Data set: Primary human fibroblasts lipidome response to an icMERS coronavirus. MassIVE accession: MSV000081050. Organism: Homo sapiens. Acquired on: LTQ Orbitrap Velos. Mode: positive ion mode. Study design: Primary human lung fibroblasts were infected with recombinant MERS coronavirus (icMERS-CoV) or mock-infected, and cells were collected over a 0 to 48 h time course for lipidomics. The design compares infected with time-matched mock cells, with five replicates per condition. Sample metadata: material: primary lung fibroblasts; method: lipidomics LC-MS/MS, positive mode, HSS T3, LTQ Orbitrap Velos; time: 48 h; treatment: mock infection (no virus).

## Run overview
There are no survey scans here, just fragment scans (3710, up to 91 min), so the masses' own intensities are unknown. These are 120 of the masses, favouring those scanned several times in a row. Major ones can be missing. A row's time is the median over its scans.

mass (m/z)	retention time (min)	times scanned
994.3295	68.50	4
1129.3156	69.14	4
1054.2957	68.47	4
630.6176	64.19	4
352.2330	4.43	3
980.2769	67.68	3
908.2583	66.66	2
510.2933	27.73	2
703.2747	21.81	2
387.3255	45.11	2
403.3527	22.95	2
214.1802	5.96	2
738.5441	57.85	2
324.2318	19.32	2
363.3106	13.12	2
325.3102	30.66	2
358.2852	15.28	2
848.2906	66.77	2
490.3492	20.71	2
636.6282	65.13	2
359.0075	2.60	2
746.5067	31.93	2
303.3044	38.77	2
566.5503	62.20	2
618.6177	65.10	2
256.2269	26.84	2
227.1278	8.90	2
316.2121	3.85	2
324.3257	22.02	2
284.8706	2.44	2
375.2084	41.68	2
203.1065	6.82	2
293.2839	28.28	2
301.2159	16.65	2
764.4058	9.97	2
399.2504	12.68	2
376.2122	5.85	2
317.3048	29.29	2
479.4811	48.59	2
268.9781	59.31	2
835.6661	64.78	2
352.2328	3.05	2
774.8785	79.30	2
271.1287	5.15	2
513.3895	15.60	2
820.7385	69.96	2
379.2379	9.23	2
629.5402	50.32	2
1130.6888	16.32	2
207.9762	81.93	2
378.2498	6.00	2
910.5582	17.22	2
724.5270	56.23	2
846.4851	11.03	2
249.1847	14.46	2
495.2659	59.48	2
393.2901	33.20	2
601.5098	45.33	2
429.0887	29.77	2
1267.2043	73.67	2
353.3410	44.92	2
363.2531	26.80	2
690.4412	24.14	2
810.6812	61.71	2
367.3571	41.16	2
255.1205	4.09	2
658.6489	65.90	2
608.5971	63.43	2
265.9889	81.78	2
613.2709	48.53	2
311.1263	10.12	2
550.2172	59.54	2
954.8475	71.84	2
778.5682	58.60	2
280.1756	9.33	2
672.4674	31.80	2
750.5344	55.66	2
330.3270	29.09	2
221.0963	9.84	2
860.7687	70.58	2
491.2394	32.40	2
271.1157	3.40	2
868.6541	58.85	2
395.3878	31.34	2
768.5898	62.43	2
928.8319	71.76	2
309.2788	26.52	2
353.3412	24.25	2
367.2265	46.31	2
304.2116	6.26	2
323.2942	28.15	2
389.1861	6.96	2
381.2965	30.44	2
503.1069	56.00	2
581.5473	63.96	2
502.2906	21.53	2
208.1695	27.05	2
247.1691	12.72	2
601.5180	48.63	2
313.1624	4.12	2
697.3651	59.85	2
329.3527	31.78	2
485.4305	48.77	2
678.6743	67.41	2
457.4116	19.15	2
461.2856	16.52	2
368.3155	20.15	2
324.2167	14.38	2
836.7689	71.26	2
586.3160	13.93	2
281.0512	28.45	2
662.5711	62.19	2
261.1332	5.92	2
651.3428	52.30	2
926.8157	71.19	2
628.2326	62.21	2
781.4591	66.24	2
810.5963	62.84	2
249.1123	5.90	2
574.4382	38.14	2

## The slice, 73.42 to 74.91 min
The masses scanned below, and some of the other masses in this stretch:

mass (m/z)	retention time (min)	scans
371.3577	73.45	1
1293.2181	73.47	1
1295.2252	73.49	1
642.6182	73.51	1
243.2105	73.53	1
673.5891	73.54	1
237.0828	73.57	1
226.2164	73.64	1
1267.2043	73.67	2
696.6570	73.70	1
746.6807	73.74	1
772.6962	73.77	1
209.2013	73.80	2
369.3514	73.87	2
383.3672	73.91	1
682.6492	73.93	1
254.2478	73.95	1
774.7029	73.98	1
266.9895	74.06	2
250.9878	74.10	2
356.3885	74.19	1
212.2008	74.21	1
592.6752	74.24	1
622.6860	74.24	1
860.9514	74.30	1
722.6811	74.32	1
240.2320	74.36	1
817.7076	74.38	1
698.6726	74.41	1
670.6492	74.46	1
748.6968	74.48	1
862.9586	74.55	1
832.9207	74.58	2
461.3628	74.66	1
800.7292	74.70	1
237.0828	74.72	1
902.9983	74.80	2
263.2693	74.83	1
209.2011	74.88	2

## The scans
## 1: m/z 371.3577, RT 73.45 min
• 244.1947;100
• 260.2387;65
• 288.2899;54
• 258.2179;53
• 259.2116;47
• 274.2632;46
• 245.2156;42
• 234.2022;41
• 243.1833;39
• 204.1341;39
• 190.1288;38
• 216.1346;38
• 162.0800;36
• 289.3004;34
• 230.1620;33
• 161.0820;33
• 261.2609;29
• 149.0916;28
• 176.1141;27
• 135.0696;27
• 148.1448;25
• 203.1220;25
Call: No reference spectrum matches. No formula scored well. Fragments with one fitting formula: 161.0820 C8H9N4+, 149.0916 C5H13N2O3+, 148.1448 C6H18N3O+.

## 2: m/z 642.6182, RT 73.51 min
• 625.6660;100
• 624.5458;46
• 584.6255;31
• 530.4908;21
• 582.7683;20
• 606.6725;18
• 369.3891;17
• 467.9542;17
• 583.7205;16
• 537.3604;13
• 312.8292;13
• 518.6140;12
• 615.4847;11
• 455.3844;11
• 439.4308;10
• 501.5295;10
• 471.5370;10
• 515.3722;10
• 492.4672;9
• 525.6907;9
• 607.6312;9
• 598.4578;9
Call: Ion formula probably C43H80NO2+.

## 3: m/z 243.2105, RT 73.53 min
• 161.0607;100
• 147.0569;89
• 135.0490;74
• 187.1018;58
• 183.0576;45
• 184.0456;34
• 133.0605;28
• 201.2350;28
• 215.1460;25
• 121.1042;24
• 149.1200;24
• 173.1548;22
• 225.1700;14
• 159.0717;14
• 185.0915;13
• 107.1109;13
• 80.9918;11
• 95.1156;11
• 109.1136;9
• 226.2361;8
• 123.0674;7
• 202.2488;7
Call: The ion is C18H27+. A better scan would help confirm this. Some main peaks are unassigned, so the spectrum may be mixed.

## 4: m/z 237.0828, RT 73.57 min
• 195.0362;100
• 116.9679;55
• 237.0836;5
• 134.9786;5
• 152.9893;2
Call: Reads as inorganic or metal-containing ion. (p = 0.93)

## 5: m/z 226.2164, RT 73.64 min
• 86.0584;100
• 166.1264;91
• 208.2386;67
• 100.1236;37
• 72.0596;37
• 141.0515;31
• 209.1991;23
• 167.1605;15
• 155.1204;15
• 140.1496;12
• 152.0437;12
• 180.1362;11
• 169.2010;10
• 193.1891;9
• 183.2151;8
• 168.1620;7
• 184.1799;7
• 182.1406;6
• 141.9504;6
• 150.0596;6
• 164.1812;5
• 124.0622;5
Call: Ion formula probably C14H28NO+. A better scan would help confirm this. Some main peaks are unassigned, so the spectrum may be mixed.

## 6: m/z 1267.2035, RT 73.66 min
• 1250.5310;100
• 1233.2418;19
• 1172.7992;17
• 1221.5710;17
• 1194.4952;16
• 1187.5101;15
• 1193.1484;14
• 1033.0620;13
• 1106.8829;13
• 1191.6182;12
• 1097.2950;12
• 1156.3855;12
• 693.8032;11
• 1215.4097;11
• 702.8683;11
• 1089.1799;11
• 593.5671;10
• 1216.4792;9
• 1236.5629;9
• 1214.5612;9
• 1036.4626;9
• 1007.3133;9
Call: Ion formula probably C86H156NO4+. This ion alone may not settle the call. Some main peaks are unassigned, so the spectrum may be mixed.

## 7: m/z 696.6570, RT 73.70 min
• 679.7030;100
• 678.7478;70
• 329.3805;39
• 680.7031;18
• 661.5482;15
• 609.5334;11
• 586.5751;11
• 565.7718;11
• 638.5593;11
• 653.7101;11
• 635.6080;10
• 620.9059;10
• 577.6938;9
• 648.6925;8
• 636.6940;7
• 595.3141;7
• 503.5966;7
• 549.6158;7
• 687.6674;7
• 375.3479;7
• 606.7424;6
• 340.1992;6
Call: Reads as inorganic or metal-containing ion. (p = 0.65)

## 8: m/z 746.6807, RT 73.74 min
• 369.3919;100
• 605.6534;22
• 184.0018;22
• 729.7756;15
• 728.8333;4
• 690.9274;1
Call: Ion formula probably C51H88NO2+. Some main peaks are unassigned, so the spectrum may be mixed.

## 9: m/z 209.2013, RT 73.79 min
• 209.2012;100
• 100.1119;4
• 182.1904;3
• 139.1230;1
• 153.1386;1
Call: C13H25N2+; most likely C13H24N2 as [M+H]+. No structure assigned. (p = 0.82).
Assigned peaks:
  100.1119 = C6H14N+
  139.1230 = C8H15N2+
  153.1386 = C9H17N2+
  182.1904 = C12H24N+
  209.2012 = precursor

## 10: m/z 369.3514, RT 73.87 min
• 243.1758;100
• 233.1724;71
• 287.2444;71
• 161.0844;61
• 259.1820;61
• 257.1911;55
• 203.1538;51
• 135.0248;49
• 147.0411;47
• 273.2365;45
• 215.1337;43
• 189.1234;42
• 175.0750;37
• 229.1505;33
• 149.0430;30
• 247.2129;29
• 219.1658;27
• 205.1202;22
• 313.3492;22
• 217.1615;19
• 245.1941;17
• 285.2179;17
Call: The ion is C27H45+. A better scan would help confirm this. Some main peaks are unassigned, so the spectrum may be mixed.

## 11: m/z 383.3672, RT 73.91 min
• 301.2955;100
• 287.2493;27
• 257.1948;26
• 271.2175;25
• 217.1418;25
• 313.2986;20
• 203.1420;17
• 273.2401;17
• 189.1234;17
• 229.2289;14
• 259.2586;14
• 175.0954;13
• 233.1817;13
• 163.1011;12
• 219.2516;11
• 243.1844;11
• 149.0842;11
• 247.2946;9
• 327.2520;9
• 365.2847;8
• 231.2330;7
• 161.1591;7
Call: The ion is C28H47+. A better scan would help confirm this. Some main peaks are unassigned, so the spectrum may be mixed.

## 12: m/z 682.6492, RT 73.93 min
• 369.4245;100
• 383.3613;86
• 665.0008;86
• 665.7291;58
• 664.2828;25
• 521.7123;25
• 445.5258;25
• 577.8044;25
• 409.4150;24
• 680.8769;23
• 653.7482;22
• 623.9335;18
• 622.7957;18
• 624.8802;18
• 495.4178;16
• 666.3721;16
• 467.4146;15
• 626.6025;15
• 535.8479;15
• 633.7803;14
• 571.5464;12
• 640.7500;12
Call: Ion formula probably C46H84NO2+. A better scan would help confirm this.

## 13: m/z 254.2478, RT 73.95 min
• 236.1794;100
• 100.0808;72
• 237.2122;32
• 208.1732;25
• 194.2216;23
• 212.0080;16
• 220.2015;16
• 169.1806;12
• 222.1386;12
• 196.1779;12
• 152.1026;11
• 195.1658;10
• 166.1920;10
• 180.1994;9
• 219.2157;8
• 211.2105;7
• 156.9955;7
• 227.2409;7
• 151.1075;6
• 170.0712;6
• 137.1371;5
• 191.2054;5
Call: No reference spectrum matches. No formula scored well.

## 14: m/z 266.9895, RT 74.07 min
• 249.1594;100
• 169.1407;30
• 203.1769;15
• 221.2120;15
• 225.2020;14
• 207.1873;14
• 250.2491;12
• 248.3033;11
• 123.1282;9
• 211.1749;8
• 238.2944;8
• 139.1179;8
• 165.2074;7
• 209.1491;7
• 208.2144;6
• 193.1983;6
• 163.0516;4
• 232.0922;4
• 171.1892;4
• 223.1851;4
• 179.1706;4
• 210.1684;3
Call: Reads as inorganic or metal-containing ion. A better scan would help confirm this. (p = 0.78)

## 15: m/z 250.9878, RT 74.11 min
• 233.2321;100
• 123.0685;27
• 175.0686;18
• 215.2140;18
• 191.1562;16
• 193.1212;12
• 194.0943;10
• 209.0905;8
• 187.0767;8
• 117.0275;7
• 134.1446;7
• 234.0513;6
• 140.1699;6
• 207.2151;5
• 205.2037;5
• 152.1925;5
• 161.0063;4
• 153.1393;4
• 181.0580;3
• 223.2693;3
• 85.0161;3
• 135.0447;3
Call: Reads as inorganic or metal-containing ion. A better scan would help confirm this. (p = 0.78)

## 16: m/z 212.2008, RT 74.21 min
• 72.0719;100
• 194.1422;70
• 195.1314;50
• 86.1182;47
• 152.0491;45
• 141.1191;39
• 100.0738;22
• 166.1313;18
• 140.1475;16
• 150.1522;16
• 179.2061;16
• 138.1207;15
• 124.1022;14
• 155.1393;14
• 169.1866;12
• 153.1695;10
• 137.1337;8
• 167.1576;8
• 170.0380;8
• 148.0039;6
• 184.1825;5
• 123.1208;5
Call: Ion formula probably C13H26NO+. Some main peaks are unassigned, so the spectrum may be mixed.

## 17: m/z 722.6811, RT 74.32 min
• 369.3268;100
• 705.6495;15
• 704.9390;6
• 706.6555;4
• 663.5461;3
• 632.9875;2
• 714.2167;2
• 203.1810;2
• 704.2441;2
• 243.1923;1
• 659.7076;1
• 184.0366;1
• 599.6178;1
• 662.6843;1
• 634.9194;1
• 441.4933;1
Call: Ion formula probably C49H88NO2+. A better scan would help confirm this. Some main peaks are unassigned, so the spectrum may be mixed.

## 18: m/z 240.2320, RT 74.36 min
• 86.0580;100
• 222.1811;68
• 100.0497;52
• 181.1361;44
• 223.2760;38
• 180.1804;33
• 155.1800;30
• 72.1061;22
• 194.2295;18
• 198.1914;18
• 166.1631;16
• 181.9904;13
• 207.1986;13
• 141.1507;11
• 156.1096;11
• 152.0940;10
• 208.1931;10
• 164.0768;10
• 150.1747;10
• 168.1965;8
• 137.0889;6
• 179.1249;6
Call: Ion formula probably C15H30NO+. Some main peaks are unassigned, so the spectrum may be mixed.

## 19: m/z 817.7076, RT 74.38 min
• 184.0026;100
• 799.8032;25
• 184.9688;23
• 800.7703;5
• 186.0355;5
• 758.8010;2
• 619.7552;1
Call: Ion formula probably C47H96N2O6P+. What was isolated is the M+2 isotope of that ion.

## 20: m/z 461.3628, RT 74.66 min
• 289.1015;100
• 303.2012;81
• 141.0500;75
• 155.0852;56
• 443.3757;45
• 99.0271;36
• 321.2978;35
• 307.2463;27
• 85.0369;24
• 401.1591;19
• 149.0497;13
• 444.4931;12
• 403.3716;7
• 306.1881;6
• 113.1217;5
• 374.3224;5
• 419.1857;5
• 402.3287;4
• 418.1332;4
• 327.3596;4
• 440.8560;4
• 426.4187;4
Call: Ion formula probably C29H49O4+. A better scan would help confirm this. Some main peaks are unassigned, so the spectrum may be mixed.

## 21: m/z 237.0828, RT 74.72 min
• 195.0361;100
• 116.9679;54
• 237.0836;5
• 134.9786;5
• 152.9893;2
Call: Reads as inorganic or metal-containing ion. (p = 0.93)

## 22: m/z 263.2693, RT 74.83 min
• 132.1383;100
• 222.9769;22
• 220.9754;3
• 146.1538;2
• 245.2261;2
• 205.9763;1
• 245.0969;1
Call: Ion formula probably C14H35N2O2+. (p = 0.81).
Assigned peaks:
  132.1383 = C7H18NO+

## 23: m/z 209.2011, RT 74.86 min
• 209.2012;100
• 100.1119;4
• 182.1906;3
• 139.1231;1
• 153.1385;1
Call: C13H25N2+; most likely C13H24N2 as [M+H]+. No structure assigned. (p = 0.82).
Assigned peaks:
  100.1119 = C6H14N+
  139.1231 = C8H15N2+
  153.1385 = C9H17N2+
  182.1906 = C12H24N+
  209.2012 = precursor

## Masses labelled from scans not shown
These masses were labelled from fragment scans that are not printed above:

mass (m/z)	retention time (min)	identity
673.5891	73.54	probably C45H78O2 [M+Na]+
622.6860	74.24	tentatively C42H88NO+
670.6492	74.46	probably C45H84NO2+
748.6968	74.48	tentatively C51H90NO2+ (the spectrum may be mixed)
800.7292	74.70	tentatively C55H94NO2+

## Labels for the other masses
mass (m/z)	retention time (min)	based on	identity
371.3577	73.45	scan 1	no label
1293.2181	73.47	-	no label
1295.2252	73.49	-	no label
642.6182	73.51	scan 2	tentatively C43H80NO2+
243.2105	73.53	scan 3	probably C18H27+ (the spectrum may be mixed)
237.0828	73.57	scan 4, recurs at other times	probably an inorganic or metal-containing ion (perhaps background, or a peak's tail)
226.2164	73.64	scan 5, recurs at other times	tentatively C14H28NO+ (the spectrum may be mixed) (perhaps background, or a peak's tail)
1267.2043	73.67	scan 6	tentatively C86H156NO4+ (the spectrum may be mixed)
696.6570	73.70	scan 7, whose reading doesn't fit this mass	no label
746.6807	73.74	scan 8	tentatively C51H88NO2+ (the spectrum may be mixed)
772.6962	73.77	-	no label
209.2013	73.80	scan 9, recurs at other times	probably C13H24N2 [M+H]+ (perhaps background, or a peak's tail)
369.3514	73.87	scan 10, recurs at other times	probably C27H45+ (the spectrum may be mixed) (perhaps background, or a peak's tail)
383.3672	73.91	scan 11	probably C28H47+ (the spectrum may be mixed)
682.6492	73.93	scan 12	tentatively C46H84NO2+
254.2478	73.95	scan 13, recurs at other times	no label (perhaps background, or a peak's tail)
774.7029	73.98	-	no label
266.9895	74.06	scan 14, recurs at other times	probably an inorganic or metal-containing ion (perhaps background, or a peak's tail)
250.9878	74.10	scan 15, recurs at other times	probably an inorganic or metal-containing ion (perhaps background, or a peak's tail)
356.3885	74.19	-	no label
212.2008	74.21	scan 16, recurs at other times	tentatively C13H26NO+ (the spectrum may be mixed) (perhaps background, or a peak's tail)
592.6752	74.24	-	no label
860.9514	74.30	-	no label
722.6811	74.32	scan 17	tentatively C49H88NO2+ (the spectrum may be mixed)
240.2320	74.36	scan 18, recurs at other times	tentatively C15H30NO+ (the spectrum may be mixed) (perhaps background, or a peak's tail)
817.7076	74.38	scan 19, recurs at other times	perhaps an isotope peak of C47H96N2O6P+ (perhaps background, or a peak's tail)
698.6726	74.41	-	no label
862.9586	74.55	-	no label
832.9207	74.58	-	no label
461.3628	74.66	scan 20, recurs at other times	tentatively C29H49O4+ (the spectrum may be mixed) (perhaps background, or a peak's tail)
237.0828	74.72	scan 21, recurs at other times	probably an inorganic or metal-containing ion (perhaps background, or a peak's tail)
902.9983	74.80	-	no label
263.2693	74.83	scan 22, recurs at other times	tentatively C14H35N2O2+ (perhaps background, or a peak's tail)
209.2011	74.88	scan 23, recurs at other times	probably C13H24N2 [M+H]+ (perhaps background, or a peak's tail)